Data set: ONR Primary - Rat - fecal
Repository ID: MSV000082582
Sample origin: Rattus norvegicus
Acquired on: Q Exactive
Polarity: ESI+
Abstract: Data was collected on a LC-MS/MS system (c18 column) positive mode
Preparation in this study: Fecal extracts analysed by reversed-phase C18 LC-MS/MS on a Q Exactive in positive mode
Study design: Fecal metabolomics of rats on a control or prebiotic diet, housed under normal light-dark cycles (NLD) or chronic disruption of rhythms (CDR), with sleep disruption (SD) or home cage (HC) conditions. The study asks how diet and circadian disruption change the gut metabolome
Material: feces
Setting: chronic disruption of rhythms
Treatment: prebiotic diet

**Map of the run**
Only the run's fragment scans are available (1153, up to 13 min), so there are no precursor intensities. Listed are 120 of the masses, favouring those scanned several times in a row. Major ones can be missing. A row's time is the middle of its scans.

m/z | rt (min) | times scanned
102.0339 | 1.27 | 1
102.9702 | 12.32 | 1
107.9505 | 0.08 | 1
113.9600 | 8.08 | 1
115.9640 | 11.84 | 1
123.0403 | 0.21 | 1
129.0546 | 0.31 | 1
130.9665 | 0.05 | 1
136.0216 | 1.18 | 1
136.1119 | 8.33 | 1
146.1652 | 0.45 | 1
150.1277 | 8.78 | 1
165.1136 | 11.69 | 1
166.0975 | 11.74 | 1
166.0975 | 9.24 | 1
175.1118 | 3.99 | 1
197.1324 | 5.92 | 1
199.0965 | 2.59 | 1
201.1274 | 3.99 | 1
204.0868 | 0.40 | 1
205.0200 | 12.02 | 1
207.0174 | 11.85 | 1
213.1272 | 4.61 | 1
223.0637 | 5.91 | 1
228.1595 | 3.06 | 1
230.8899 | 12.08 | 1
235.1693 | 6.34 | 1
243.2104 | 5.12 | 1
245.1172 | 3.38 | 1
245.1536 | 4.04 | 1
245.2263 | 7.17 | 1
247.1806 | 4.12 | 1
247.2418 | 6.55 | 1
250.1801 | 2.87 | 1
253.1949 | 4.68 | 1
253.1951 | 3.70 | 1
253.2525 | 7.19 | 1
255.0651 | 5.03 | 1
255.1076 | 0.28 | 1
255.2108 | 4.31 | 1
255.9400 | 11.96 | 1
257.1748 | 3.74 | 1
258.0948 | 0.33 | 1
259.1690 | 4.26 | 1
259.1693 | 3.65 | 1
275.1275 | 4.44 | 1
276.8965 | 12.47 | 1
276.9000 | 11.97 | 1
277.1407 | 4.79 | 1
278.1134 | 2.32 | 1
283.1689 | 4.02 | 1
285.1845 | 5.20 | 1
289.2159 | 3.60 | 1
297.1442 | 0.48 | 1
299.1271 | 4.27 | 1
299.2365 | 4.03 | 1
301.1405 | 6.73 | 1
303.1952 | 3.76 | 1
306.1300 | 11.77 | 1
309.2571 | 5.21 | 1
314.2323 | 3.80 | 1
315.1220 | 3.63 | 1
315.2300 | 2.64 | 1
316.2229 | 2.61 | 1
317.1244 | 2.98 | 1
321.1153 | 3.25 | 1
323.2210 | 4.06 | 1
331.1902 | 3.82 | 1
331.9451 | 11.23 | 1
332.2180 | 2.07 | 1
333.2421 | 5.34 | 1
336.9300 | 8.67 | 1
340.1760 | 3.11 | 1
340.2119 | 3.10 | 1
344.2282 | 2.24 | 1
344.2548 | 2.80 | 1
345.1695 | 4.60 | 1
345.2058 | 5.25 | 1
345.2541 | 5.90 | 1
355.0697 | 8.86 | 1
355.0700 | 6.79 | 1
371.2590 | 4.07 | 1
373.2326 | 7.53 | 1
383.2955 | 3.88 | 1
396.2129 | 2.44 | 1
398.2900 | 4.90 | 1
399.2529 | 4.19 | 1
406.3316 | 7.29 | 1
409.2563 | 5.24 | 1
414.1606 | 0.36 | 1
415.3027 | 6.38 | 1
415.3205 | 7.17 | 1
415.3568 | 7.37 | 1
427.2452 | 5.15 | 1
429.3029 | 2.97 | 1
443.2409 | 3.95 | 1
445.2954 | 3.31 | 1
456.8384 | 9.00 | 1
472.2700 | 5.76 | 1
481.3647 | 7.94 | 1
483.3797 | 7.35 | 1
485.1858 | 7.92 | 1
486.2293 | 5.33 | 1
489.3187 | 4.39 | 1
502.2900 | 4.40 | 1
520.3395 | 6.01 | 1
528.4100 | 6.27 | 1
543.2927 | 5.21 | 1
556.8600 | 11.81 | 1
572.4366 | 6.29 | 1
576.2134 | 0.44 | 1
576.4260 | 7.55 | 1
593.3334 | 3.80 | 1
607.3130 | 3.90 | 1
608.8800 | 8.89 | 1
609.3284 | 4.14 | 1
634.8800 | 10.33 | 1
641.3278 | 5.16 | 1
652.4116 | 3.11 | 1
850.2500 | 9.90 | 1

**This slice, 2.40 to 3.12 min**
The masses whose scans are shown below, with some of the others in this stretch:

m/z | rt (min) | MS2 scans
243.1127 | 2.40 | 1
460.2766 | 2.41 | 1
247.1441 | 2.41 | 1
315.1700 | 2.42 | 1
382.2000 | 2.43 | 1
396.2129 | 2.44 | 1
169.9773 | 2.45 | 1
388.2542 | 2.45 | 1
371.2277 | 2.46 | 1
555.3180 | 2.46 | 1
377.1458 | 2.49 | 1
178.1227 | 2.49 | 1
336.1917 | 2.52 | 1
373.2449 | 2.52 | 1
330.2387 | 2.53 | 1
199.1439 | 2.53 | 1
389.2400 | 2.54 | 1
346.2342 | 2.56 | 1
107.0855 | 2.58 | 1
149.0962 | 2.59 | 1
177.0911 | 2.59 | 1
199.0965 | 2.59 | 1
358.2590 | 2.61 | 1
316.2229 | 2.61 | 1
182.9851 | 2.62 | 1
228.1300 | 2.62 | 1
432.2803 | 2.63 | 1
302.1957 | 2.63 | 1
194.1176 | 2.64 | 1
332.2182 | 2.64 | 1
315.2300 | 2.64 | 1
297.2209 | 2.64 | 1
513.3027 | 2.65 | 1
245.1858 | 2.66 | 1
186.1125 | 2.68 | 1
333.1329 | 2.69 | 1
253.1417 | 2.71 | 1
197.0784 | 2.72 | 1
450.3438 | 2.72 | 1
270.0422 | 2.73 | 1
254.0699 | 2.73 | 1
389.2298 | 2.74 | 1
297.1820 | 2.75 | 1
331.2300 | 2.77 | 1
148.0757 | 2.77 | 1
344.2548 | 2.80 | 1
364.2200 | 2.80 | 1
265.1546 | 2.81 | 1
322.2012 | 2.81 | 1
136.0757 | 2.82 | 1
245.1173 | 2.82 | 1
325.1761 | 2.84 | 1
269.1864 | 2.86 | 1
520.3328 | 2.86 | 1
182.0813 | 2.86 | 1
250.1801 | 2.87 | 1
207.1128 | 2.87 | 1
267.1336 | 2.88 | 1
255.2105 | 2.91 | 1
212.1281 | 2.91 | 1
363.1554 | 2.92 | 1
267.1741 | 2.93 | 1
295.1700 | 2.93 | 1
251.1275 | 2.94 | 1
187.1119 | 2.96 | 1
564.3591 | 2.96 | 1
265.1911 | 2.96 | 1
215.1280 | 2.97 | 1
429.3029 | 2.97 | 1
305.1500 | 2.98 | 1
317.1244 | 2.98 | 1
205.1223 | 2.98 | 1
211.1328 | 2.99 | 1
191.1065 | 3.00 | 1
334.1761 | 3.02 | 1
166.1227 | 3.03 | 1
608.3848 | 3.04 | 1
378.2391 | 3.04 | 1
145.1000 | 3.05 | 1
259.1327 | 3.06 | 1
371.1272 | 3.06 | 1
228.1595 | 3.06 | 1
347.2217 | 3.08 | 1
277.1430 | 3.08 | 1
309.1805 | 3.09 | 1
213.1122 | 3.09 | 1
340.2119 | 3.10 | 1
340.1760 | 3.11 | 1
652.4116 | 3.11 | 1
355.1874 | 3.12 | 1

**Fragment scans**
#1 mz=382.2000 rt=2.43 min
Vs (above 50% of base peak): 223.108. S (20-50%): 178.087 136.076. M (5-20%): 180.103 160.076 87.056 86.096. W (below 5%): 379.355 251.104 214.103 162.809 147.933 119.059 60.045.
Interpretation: Small ions: 136.076 C8H10NO+, 87.056 C3H7N2O+, 86.096 C5H12N+. Possible markers: 136.076 (tyrosine immonium). No confident formula. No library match.

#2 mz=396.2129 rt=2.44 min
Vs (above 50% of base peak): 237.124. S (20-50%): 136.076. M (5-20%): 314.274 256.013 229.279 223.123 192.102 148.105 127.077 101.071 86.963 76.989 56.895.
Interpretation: Tentative composition C19H30N3O6+.
Fragment ions: 101.071 C4H9N2O+ | 136.076 C8H10NO+ | 192.102 C11H14NO2+ | 237.124 C12H17N2O3+ loss of C7H13NO3
Structure candidates for C19H29N3O6 [M+H]+, most likely first: Thr-Tyr-Leu, CC(C)CC(NC(=O)C(Cc1ccc(O)cc1)NC(=O)C(N)C(C)O)C(=O)O (11%) | Thr-Tyr-Ile, CCC(C)C(NC(=O)C(Cc1ccc(O)cc1)NC(=O)C(N)C(C)O)C(=O)O (5%) | CC(O)C(N)C(=O)NC(Cc1ccc(O)cc1)C(=O)NCC(=O)OC(C)(C)C (4%) | CC(C)CC(NC(=O)C(Cc1cccc(O)c1)NC(=O)C(N)C(C)O)C(=O)O (in silico) (3%) | other (77%)

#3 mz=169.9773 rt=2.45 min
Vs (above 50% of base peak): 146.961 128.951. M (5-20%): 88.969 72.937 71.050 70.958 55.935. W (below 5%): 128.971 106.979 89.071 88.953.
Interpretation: Reads as inorganic or metal-containing ion.

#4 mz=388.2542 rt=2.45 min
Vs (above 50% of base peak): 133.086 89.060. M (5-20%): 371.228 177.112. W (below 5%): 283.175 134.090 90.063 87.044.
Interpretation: Likely Octaethylene glycol, OCCOCCOCCOCCOCCOCCOCCOCCO (C16H34O9, [M+NH4]+). Class: Organooxygen compounds.
Fragment ions: 87.044 C4H7O2+ | 89.060 C4H9O2+ | 133.086 C6H13O3+ | 177.112 C8H17O4+ | 371.228 C16H35O9+ loss of NH3
Structure candidates for C16H34O9 [M+NH4]+, most likely first: Octaethylene glycol, OCCOCCOCCOCCOCCOCCOCCOCCO (90%) | other (10%)

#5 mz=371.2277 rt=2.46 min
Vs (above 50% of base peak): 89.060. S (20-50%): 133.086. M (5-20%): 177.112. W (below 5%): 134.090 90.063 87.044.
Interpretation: Comes out with scan 4, and the two masses fit one molecule, C16H34O9, as [M+NH4]+ there and [M+H]+ here. Best structure, with high confidence: Octaethylene glycol, OCCOCCOCCOCCOCCOCCOCCOCCO (C16H34O9, [M+H]+). Class: Organooxygen compounds.
Fragment ions: 89.060 C4H9O2+ | 133.086 C6H13O3+ | 177.112 C8H17O4+ loss of C8H18O5
Structure candidates for C16H34O9 [M+H]+, most likely first: Octaethylene glycol, OCCOCCOCCOCCOCCOCCOCCOCCO (92%) | other (8%)

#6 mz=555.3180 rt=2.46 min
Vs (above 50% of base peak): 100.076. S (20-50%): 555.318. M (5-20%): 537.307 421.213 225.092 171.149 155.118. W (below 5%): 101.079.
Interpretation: Tentative composition C30H43N4O6+. A better scan would help confirm this.
Fragment ions: 100.076 C5H10NO+ | 155.118 C8H15N2O+ | 171.149 C9H19N2O+ | 225.092 C15H13O2+ | 421.213 C25H29N2O4+ loss of C5H14N2O2 | 537.307 C30H41N4O5+ loss of H2O | 555.318 C30H43N4O6+ (precursor)

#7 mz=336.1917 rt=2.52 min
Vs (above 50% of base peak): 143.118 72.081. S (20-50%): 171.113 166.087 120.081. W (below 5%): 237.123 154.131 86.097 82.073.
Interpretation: [M+H]+ of C17H25N3O4; a weak lead is Ala-Val-Phe, CC(N)C(=O)NC(C(=O)NC(Cc1ccccc1)C(=O)O)C(C)C or something close to it. Class: Polypeptides.
Fragment ions: 72.081 C4H10N+ | 120.081 C8H10N+ | 143.118 C7H15N2O+ loss of C10H11NO3 | 166.087 C9H12NO2+ loss of C8H14N2O2 | 171.113 C8H15N2O2+ loss of C9H11NO2 | 237.123 C12H17N2O3+ loss of C5H9NO
Structure candidates for C17H25N3O4 [M+H]+, most likely first: Ala-Val-Phe, CC(N)C(=O)NC(C(=O)NC(Cc1ccccc1)C(=O)O)C(C)C (25%) | Val-Ala-Phe, CC(NC(=O)C(N)C(C)C)C(=O)NC(Cc1ccccc1)C(=O)O (7%) | other (68%)

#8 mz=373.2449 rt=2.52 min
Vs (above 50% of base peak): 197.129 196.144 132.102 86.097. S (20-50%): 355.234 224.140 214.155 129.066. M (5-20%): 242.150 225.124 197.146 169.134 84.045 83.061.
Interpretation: C17H33N4O5+; most likely C17H32N4O5 as [M+H]+. No structure assigned.
Fragment ions: 83.061 C4H7N2+ | 84.045 C4H6NO+ | 86.097 C5H12N+ | 129.066 C5H9N2O2+ | 132.102 C6H14NO2+ | 169.134 C9H17N2O+ | 196.144 C10H18N3O+ loss of C7H15NO4 | 197.129 C10H17N2O2+ loss of C7H16N2O3 | 214.155 C10H20N3O2+ loss of C7H13NO3 | 224.140 C11H18N3O2+ loss of C6H15NO3 | 225.124 C11H17N2O3+ loss of C6H16N2O2 | 242.150 C11H20N3O3+ loss of C6H13NO2 | 355.234 C17H31N4O4+ loss of H2O
Structure candidates for C17H32N4O5 [M+H]+, most likely first: Gln-Ile-Leu, CCC(C)C(NC(=O)C(N)CCC(N)=O)C(=O)NC(CC(C)C)C(=O)O (8%) | Gln-Leu-Ile, CCC(C)C(NC(=O)C(CC(C)C)NC(=O)C(N)CCC(N)=O)C(=O)O (5%) | Gln-Leu-Leu, CC(C)CC(NC(=O)C(CC(C)C)NC(=O)C(N)CCC(N)=O)C(=O)O (5%) | other (82%)

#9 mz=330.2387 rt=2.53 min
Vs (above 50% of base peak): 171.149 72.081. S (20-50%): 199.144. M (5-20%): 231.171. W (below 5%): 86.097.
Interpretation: C16H32N3O4+; most likely C16H31N3O4 as [M+H]+. No structure assigned.
Fragment ions: 72.081 C4H10N+ | 86.097 C5H12N+ | 171.149 C9H19N2O+ loss of C7H13NO3 | 199.144 C10H19N2O2+ loss of C6H13NO2 | 231.171 C11H23N2O3+ loss of C5H9NO
Structure candidates for C16H31N3O4 [M+H]+, most likely first: Val-Val-Leu, CC(C)CC(NC(=O)C(NC(=O)C(N)C(C)C)C(C)C)C(=O)O (29%) | Val-Val-Ile, CCC(C)C(NC(=O)C(NC(=O)C(N)C(C)C)C(C)C)C(=O)O (18%) | other (53%)

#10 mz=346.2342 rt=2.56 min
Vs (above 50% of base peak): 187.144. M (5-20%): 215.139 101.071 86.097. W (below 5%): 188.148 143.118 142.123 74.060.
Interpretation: [M+H]+ of C16H31N3O5; a weak lead is Thr-Ile-Leu, CCC(C)C(NC(=O)C(N)C(C)O)C(=O)NC(CC(C)C)C(=O)O or something close to it. Class: Polypeptides.
Fragment ions: 86.097 C5H12N+ | 101.071 C4H9N2O+ | 187.144 C9H19N2O2+ loss of C7H13NO3 | 215.139 C10H19N2O3+ loss of C6H13NO2
Structure candidates for C16H31N3O5 [M+H]+, most likely first: Thr-Ile-Leu, CCC(C)C(NC(=O)C(N)C(C)O)C(=O)NC(CC(C)C)C(=O)O (9%) | Thr-Ile-Ile, CCC(C)C(NC(=O)C(NC(=O)C(N)C(C)O)C(C)CC)C(=O)O (5%) | Thr-Leu-Leu, CC(C)CC(NC(=O)C(CC(C)C)NC(=O)C(N)C(C)O)C(=O)O (5%) | Thr-Leu-Ile, CCC(C)C(NC(=O)C(CC(C)C)NC(=O)C(N)C(C)O)C(=O)O (4%) | other (77%)

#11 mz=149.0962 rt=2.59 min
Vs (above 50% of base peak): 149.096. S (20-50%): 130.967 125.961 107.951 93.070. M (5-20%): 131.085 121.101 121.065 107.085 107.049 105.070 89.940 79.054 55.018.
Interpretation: The ion is C10H13O+.
Fragment ions: 55.018 C3H3O+ loss of C7H10 | 79.054 C6H7+ loss of C4H6O | 93.070 C7H9+ loss of C3H4O | 105.070 C8H9+ loss of C2H4O | 107.049 C7H7O+ loss of C3H6 | 107.085 C8H11+ loss of C2H2O | 121.065 C8H9O+ loss of C2H4 | 121.101 C9H13+ loss of CO | 131.085 C10H11+ loss of H2O | 149.096 C10H13O+ (precursor)

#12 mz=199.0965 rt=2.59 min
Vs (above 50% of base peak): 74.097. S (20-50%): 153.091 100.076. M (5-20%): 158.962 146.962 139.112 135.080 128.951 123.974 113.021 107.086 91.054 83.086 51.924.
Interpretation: Tentative composition C10H15O4+. A better scan would help confirm this. Some main peaks are unassigned, so the spectrum may be mixed.

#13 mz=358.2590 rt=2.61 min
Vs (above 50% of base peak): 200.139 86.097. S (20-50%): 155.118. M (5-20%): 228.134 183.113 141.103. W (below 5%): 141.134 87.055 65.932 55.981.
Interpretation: Small ions: 155.118 C8H15N2O+, 141.103 C7H13N2O+, 86.097 C5H12N+. Possible markers: 86.097 (leucine or isoleucine immonium). No confident formula. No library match.

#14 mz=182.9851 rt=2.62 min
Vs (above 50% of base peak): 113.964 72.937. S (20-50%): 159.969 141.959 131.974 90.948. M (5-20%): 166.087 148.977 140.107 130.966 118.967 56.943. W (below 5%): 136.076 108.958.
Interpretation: Reads as inorganic or metal-containing ion.

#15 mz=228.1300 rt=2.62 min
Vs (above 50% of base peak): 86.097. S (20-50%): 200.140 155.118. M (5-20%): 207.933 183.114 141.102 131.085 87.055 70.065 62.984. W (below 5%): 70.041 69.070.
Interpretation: Small ions: 155.118 C8H15N2O+, 87.055 C3H7N2O+, 86.097 C5H12N+, 70.065 C4H8N+. Possible markers: 86.097 (leucine or isoleucine immonium), 70.065 (proline immonium). No confident formula. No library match.

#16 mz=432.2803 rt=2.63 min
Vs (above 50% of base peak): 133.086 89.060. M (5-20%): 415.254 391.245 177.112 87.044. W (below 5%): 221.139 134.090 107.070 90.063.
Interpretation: Likely Nonaethylene glycol, OCCOCCOCCOCCOCCOCCOCCOCCOCCO (C18H38O10, [M+NH4]+). Class: Organooxygen compounds.
Fragment ions: 87.044 C4H7O2+ | 89.060 C4H9O2+ | 133.086 C6H13O3+ | 177.112 C8H17O4+ | 415.254 C18H39O10+ loss of NH3
Structure candidates for C18H38O10 [M+NH4]+, most likely first: Nonaethylene glycol, OCCOCCOCCOCCOCCOCCOCCOCCOCCO (87%) | other (13%)

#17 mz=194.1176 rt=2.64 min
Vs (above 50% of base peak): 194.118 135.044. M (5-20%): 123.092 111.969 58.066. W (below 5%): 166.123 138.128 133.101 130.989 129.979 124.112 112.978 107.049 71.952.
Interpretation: [M]+ of C11H16NO2; a weak lead is (4-carboxyphenyl)methyl-trimethylazanium, C[N+](C)(C)Cc1ccc(C(=O)O)cc1 or something close to it.
Fragment ions: 58.066 C3H8N+ loss of C8H8O2 | 107.049 C7H7O+ loss of C4H9NO | 124.112 C8H14N+ loss of C3H2O2 | 133.101 C10H13+ loss of CH3NO2 | 135.044 C8H7O2+ loss of C3H9N | 138.128 C9H16N+ loss of C2O2 | 166.123 C10H16NO+ loss of CO | 194.118 C11H16NO2+ (precursor)
Structure candidates for C11H16NO2 [M]+, most likely first: (4-carboxyphenyl)methyl-trimethylazanium, C[N+](C)(C)Cc1ccc(C(=O)O)cc1 (23%) | (3-carboxyphenyl)methyl-trimethylazanium, C[N+](C)(C)Cc1cccc(C(=O)O)c1 (6%) | other (71%)

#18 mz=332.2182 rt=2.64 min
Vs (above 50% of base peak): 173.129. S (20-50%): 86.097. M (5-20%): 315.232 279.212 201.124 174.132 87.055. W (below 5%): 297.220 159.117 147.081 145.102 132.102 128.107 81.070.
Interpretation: C15H30N3O5+; most likely C15H29N3O5 as [M+H]+. No structure assigned. Class: Carboxylic acids and derivatives.
Fragment ions: 86.097 C5H12N+ | 87.055 C3H7N2O+ | 173.129 C8H17N2O2+ loss of C7H13NO3 | 201.124 C9H17N2O3+ loss of C6H13NO2
Structure candidates for C15H29N3O5 [M+H]+, most likely first: Ser-Ile-Ile, CCC(C)C(NC(=O)C(NC(=O)C(N)CO)C(C)CC)C(=O)O (16%) | Ser-Ile-Leu, CCC(C)C(NC(=O)C(N)CO)C(=O)NC(CC(C)C)C(=O)O (10%) | Ser-Leu-Leu, CC(C)CC(NC(=O)C(CC(C)C)NC(=O)C(N)CO)C(=O)O (4%) | Ser-Leu-Ile, CCC(C)C(NC(=O)C(CC(C)C)NC(=O)C(N)CO)C(=O)O (4%) | other (66%)

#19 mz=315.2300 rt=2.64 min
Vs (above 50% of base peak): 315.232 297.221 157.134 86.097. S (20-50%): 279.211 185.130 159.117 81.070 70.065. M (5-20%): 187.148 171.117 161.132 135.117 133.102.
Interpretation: Mass differences fit H2O to 297.221. Small ions: 161.132 C12H17+, 135.117 C10H15+, 133.102 C10H13+, 86.097 C5H12N+, 81.070 C6H9+, 70.065 C4H8N+. Possible markers: 86.097 (leucine or isoleucine immonium), 70.065 (proline immonium). No confident formula. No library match.

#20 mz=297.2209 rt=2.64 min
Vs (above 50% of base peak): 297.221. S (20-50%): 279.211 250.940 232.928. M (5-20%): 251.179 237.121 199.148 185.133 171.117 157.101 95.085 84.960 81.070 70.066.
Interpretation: Mass differences fit H2O to 279.211, C2H6O to 251.179. Small ions: 171.117 C13H15+, 157.101 C12H13+, 95.085 C7H11+, 81.070 C6H9+, 70.066 C4H8N+. Possible markers: 70.066 (proline immonium). No confident formula. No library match.

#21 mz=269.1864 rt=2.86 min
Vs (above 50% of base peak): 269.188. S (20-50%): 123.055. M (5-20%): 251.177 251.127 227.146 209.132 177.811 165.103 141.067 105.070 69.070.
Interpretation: Mass differences fit H2O to 251.177. Ranked ion formulas (unconfirmed): C14H25N2O3+ 0.87. Top candidate: [M+H]+ of C14H24N2O3. Under C14H25N2O3+: assigned product ions: 251.177 C14H23N2O2+, 165.103 C9H13N2O+, 141.067 C6H9N2O2+, 123.055 C6H7N2O+, 105.070 C8H9+, 69.070 C5H9+. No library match.

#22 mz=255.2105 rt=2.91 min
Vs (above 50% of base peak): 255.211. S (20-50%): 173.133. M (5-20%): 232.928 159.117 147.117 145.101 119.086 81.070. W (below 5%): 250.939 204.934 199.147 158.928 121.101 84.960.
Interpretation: The ion is C19H27+.
Fragment ions: 81.070 C6H9+ loss of C13H18 | 119.086 C9H11+ loss of C10H16 | 121.101 C9H13+ loss of C10H14 | 145.101 C11H13+ loss of C8H14 | 147.117 C11H15+ loss of C8H12 | 159.117 C12H15+ loss of C7H12 | 173.133 C13H17+ loss of C6H10 | 199.147 C15H19+ loss of C4H8 | 255.211 C19H27+ (precursor)
Structure candidates for C19H30O2 [M+H-2H2O]+, most likely first: CC12C=CCC1C1C(O)CC3CC(O)CCC3(C)C1CC2 (8%) | CC12C=CC3C(CCC4CC(O)CCC43C)C1CCC2O (5%) | Cetadiol, CC12CCC3C(CC=C4CC(O)CCC43C)C1CC(O)C2 (3%) | other (84%)

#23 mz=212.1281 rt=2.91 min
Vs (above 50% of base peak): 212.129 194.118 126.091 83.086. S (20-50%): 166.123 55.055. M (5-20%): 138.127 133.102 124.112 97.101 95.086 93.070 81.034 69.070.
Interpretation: C11H18NO3+; most likely C11H17NO3 as [M+H]+. No structure assigned.
Fragment ions: 55.055 C4H7+ loss of C7H11NO3 | 69.070 C5H9+ loss of C6H9NO3 | 81.034 C5H5O+ loss of C6H13NO2 | 83.086 C6H11+ loss of C5H7NO3 | 93.070 C7H9+ loss of C4H9NO3 | 95.086 C7H11+ loss of C4H7NO3 | 97.101 C7H13+ loss of C4H5NO3 | 124.112 C8H14N+ loss of C3H4O3 | 126.091 C7H12NO+ loss of C4H6O2 | 138.127 C9H16N+ loss of C2H2O3 | 166.123 C10H16NO+ loss of CH2O2 | 194.118 C11H16NO2+ loss of H2O | 212.129 C11H18NO3+ (precursor)

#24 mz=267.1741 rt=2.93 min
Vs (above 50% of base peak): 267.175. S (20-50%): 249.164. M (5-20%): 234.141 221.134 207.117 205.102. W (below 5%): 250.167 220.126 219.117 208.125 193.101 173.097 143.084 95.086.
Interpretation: The ion is C19H23O+.
Fragment ions: 95.086 C7H11+ loss of C12H12O | 173.097 C12H13O+ loss of C7H10 | 193.101 C15H13+ loss of C4H10O | 205.102 C16H13+ | 207.117 C16H15+ loss of C3H8O | 219.117 C17H15+ | 220.126 C17H16+• | 221.134 C17H17+ loss of C2H6O | 234.141 C18H18+• | 249.164 C19H21+ loss of H2O | 267.175 C19H23O+ (precursor)

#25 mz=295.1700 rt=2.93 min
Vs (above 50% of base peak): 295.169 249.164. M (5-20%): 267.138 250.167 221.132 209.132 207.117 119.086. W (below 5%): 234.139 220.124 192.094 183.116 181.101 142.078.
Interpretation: The ion is C20H23O2+.
Fragment ions: 119.086 C9H11+ loss of C11H12O2 | 181.101 C14H13+ loss of C6H10O2 | 183.116 C14H15+ loss of C6H8O2 | 207.117 C16H15+ loss of C4H8O2 | 209.132 C16H17+ loss of C4H6O2 | 221.132 C17H17+ loss of C3H6O2 | 249.164 C19H21+ loss of CH2O2 | 267.138 C18H19O2+ loss of C2H4 | 295.169 C20H23O2+ (precursor)

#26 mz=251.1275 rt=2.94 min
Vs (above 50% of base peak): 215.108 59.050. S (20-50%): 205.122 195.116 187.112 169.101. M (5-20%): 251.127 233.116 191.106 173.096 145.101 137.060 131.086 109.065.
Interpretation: C14H19O4+; most likely C14H18O4 as [M+H]+. No structure assigned.
Fragment ions: 59.050 C3H7O+ loss of C11H12O3 | 109.065 C7H9O+ loss of C7H10O3 | 131.086 C10H11+ loss of C4H8O4 | 137.060 C8H9O2+ loss of C6H10O2 | 145.101 C11H13+ loss of C3H6O4 | 169.101 C13H13+ | 173.096 C12H13O+ loss of C2H6O3 | 187.112 C13H15O+ loss of CH2O2 + H2O | 191.106 C12H15O2+ loss of C2H4O2 | 205.122 C13H17O2+ loss of CH2O2 | 215.108 C14H15O2+ loss of 2 H2O | 251.127 C14H19O4+ (precursor)

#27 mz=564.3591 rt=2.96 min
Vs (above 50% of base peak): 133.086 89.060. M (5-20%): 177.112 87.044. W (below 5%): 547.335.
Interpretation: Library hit: dodecaethylene glycol; C24H50O13; [M+NH4]+; OCCOCCOCCOCCOCCOCCOCCOCCOCCOCCOCCOCCO. (Organic oxygen compounds / Organooxygen compounds).
Fragment ions: 87.044 C4H7O2+ | 89.060 C4H9O2+ | 133.086 C6H13O3+ | 177.112 C8H17O4+ | 547.335 C24H51O13+ loss of NH3

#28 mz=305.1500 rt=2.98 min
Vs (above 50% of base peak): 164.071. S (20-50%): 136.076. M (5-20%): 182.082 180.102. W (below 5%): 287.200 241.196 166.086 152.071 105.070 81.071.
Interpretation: The ion is C16H21N2O4+. Class: Pyridines and derivatives.
Fragment ions: 136.076 C8H10NO+ loss of C8H11NO3 | 164.071 C9H10NO2+ loss of C7H11NO2 | 180.102 C10H14NO2+ loss of C6H7NO2 | 182.082 C9H12NO3+ loss of C7H9NO

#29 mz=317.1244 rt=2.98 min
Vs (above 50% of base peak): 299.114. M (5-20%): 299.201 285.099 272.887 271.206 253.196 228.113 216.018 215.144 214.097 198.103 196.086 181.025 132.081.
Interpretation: The ion is C15H17N4O4+.
Fragment ions: 132.081 C9H10N+ loss of C6H7N3O4 | 181.025 C7H5N2O4+ loss of C8H12N2 | 198.103 C12H12N3+ loss of C3H5NO4 | 214.097 C12H12N3O+ loss of C3H5NO3 | 228.113 C13H14N3O+ loss of C2H3NO3 | 285.099 C14H13N4O3+ loss of CH4O | 299.114 C15H15N4O3+ loss of H2O

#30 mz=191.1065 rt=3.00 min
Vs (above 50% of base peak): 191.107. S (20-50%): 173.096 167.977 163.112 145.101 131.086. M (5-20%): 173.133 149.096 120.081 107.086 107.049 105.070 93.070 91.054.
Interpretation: Precursor ion composition C12H15O2+; no structure assigned.
Fragment ions: 91.054 C7H7+ loss of C5H8O2 | 93.070 C7H9+ loss of C5H6O2 | 105.070 C8H9+ loss of C4H6O2 | 107.049 C7H7O+ loss of C5H8O | 107.086 C8H11+ loss of C4H4O2 | 131.086 C10H11+ loss of C2H4O2 | 145.101 C11H13+ loss of CH2O2 | 149.096 C10H13O+ loss of C2H2O | 163.112 C11H15O+ loss of CO | 173.096 C12H13O+ loss of H2O | 191.107 C12H15O2+ (precursor)

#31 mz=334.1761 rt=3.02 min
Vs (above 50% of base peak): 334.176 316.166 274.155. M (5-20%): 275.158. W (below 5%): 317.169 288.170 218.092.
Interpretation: C17H24N3O4+; most likely C17H23N3O4 as [M+H]+. No structure assigned.
Fragment ions: 218.092 C11H12N3O2+ loss of C6H12O2 | 274.155 C15H20N3O2+ loss of C2H4O2 | 288.170 C16H22N3O2+ loss of CH2O2 | 316.166 C17H22N3O3+ loss of H2O | 334.176 C17H24N3O4+ (precursor)

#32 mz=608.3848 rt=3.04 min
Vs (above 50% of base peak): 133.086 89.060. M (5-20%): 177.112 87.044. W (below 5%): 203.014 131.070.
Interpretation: Best structure, with high confidence: HO-PEG13-OH, OCCOCCOCCOCCOCCOCCOCCOCCOCCOCCOCCOCCOCCO (C26H54O14, [M+NH4]+). Class: Organooxygen compounds.
Fragment ions: 87.044 C4H7O2+ | 89.060 C4H9O2+ | 133.086 C6H13O3+ | 177.112 C8H17O4+
Structure candidates for C26H54O14 [M+NH4]+, most likely first: HO-PEG13-OH, OCCOCCOCCOCCOCCOCCOCCOCCOCCOCCOCCOCCOCCO (97%) | other (3%)

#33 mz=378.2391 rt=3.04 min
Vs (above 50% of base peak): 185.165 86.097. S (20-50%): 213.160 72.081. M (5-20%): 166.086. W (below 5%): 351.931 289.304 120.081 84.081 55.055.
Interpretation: C20H32N3O4+; most likely C20H31N3O4 as [M+H]+. No structure assigned. Class: Polypeptides.
Fragment ions: 72.081 C4H10N+ | 86.097 C5H12N+ | 120.081 C8H10N+ | 166.086 C9H12NO2+ | 185.165 C10H21N2O+ loss of C10H11NO3 | 213.160 C11H21N2O2+ loss of C9H11NO2
Structure candidates for C20H31N3O4 [M+H]+, most likely first: Ile-Val-Phe, CCC(C)C(N)C(=O)NC(C(=O)NC(Cc1ccccc1)C(=O)O)C(C)C (44%) | Leu-Val-Phe, CC(C)CC(N)C(=O)NC(C(=O)NC(Cc1ccccc1)C(=O)O)C(C)C (4%) | Val-Ile-Phe, CCC(C)C(NC(=O)C(N)C(C)C)C(=O)NC(Cc1ccccc1)C(=O)O (3%) | other (49%)

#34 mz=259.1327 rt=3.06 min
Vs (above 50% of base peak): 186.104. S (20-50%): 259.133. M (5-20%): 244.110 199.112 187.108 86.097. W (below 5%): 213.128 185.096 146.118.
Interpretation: Formula only (level 4): ion C16H19O3+; adduct uncertain.
Fragment ions: 186.104 C13H14O+• | 199.112 C14H15O+ loss of C2H4O2 | 244.110 C15H16O3+• | 259.133 C16H19O3+ (precursor)

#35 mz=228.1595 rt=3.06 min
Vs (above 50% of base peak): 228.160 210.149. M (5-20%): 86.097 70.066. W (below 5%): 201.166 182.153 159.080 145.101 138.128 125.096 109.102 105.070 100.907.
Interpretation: The ion is C12H22NO3+.
Fragment ions: 70.066 C4H8N+ loss of C8H14O3 | 86.097 C5H12N+ loss of C7H10O3 | 138.128 C9H16N+ loss of C3H6O3 | 145.101 C11H13+ | 210.149 C12H20NO2+ loss of H2O | 228.160 C12H22NO3+ (precursor)

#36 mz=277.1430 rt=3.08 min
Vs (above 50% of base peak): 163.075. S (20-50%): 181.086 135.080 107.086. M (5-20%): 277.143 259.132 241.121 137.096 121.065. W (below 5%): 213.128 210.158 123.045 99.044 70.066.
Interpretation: C16H21O4+; most likely C16H20O4 as [M+H]+. No structure assigned.
Fragment ions: 107.086 C8H11+ loss of C8H10O4 | 121.065 C8H9O+ loss of C8H12O3 | 135.080 C9H11O+ loss of C7H10O3 | 137.096 C9H13O+ loss of C7H8O3 | 163.075 C10H11O2+ loss of C6H10O2 | 181.086 C10H13O3+ loss of C6H8O | 259.132 C16H19O3+ loss of H2O | 277.143 C16H21O4+ (precursor)
Structure candidates for C16H20O4 [M+H]+, most likely first: CC1=C(C)C(=O)C(CCC2(C)CCC(=O)O2)=C(C)C1=O (15%) | CC(=CCC1=C(C)C(=O)C(C)=C(C)C1=O)CCC(=O)O (9%) | other (76%)

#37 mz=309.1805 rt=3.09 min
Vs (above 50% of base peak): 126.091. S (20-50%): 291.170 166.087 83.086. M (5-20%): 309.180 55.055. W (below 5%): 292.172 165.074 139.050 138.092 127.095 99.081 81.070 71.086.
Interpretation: C16H25N2O4+ fits the precursor's mass; [M+H]+ of C16H24N2O4. Structure not assigned.
Fragment ions: 55.055 C4H7+ | 83.086 C6H11+ | 126.091 C7H12NO+ loss of C9H13NO3 | 138.092 C8H12NO+ loss of C8H13NO3 | 139.050 C6H7N2O2+ loss of C10H18O2 | 166.087 C9H12NO2+ loss of C7H13NO2 | 291.170 C16H23N2O3+ loss of H2O | 309.180 C16H25N2O4+ (precursor)

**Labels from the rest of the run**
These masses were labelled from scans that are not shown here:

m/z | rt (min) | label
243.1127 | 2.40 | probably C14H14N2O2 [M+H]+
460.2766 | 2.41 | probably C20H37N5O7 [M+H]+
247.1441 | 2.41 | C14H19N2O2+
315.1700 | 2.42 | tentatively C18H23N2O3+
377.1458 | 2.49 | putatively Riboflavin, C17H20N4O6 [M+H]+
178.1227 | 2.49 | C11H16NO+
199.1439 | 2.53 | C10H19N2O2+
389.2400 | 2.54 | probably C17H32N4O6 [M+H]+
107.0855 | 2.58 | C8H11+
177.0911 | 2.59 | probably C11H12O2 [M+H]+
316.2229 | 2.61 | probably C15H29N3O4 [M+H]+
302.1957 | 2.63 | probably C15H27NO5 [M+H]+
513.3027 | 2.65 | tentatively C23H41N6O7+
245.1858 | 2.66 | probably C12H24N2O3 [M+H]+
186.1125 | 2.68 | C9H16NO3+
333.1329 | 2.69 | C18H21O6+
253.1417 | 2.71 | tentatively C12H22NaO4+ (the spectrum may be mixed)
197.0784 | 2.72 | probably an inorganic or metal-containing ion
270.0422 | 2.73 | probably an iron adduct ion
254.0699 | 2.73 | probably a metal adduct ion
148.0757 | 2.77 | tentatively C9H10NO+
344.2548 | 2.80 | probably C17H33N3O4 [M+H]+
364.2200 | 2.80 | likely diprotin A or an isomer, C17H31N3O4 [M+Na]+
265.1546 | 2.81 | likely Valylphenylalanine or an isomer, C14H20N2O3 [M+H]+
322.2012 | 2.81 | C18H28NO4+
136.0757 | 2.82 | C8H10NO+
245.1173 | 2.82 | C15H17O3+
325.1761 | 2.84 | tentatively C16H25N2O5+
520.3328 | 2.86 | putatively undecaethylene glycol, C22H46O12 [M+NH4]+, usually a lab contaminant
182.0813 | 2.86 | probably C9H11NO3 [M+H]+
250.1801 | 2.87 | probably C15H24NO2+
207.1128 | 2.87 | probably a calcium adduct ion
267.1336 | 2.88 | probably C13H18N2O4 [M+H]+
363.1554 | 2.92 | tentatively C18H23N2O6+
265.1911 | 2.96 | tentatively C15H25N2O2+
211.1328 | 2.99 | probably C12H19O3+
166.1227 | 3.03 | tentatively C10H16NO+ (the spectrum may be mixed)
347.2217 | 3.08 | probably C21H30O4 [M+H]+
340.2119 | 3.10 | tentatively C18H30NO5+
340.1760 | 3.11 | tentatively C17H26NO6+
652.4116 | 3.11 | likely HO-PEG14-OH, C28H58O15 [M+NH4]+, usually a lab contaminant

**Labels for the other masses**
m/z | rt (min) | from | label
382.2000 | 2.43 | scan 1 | unknown
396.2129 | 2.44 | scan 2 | tentatively C19H30N3O6+
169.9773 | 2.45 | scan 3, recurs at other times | probably an inorganic or metal-containing ion (perhaps background, or a peak's tail)
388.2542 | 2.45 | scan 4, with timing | probably [M+NH4]+ of the molecule that gives 371.2277 (Octaethylene glycol), usually a lab contaminant
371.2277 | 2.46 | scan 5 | Octaethylene glycol, C16H34O9 [M+H]+, usually a lab contaminant
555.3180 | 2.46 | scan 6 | tentatively C30H43N4O6+
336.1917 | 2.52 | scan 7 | tentatively Ala-Val-Phe or an isomer, C17H25N3O4 [M+H]+
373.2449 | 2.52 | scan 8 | probably C17H32N4O5 [M+H]+
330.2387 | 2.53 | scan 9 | probably C16H31N3O4 [M+H]+
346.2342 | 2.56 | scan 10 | tentatively Thr-Ile-Leu or an isomer, C16H31N3O5 [M+H]+
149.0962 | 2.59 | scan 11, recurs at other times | C10H13O+ (perhaps background, or a peak's tail)
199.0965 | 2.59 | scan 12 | tentatively C10H15O4+ (the spectrum may be mixed)
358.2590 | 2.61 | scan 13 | unknown
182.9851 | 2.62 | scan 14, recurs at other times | probably an inorganic or metal-containing ion (perhaps background, or a peak's tail)
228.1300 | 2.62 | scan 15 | unknown
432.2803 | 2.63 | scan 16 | likely Nonaethylene glycol, C18H38O10 [M+NH4]+, usually a lab contaminant
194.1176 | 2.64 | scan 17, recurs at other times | tentatively (4-carboxyphenyl)methyl-trimethylazanium or an isomer, C11H16NO2 [M]+, usually a lab contaminant (perhaps background, or a peak's tail)
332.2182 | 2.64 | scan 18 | probably C15H29N3O5 [M+H]+
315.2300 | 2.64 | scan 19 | unknown
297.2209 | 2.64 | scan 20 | unknown
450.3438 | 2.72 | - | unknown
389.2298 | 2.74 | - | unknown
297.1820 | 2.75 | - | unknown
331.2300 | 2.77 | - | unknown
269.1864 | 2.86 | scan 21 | unknown
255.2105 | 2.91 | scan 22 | C19H27+
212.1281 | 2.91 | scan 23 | probably C11H17NO3 [M+H]+
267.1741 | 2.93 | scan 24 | C19H23O+
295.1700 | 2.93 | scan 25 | C20H23O2+
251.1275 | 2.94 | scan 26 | probably C14H18O4 [M+H]+
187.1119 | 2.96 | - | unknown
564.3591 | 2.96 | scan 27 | putatively dodecaethylene glycol, C24H50O13 [M+NH4]+, usually a lab contaminant
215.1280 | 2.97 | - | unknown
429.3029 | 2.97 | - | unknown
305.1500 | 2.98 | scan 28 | C16H21N2O4+
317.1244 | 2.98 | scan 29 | C15H17N4O4+
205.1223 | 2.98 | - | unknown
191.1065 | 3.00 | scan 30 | C12H15O2+
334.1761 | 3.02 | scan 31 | probably C17H23N3O4 [M+H]+
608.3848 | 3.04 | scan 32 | HO-PEG13-OH, C26H54O14 [M+NH4]+, usually a lab contaminant
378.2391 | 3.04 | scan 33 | probably C20H31N3O4 [M+H]+
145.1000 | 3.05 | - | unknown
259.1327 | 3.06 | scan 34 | C16H19O3+
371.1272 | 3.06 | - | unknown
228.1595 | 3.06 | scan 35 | C12H22NO3+
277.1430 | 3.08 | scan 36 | probably C16H20O4 [M+H]+
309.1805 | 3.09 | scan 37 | probably C16H24N2O4 [M+H]+
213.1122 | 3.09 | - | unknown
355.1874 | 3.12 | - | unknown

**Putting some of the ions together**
- At 2.46 min, 2 masses probably come from one molecule, Octaethylene glycol (C16H34O9), usually a lab contaminant: 371.2277 [M+H]+ and 388.2542 [M+NH4]+.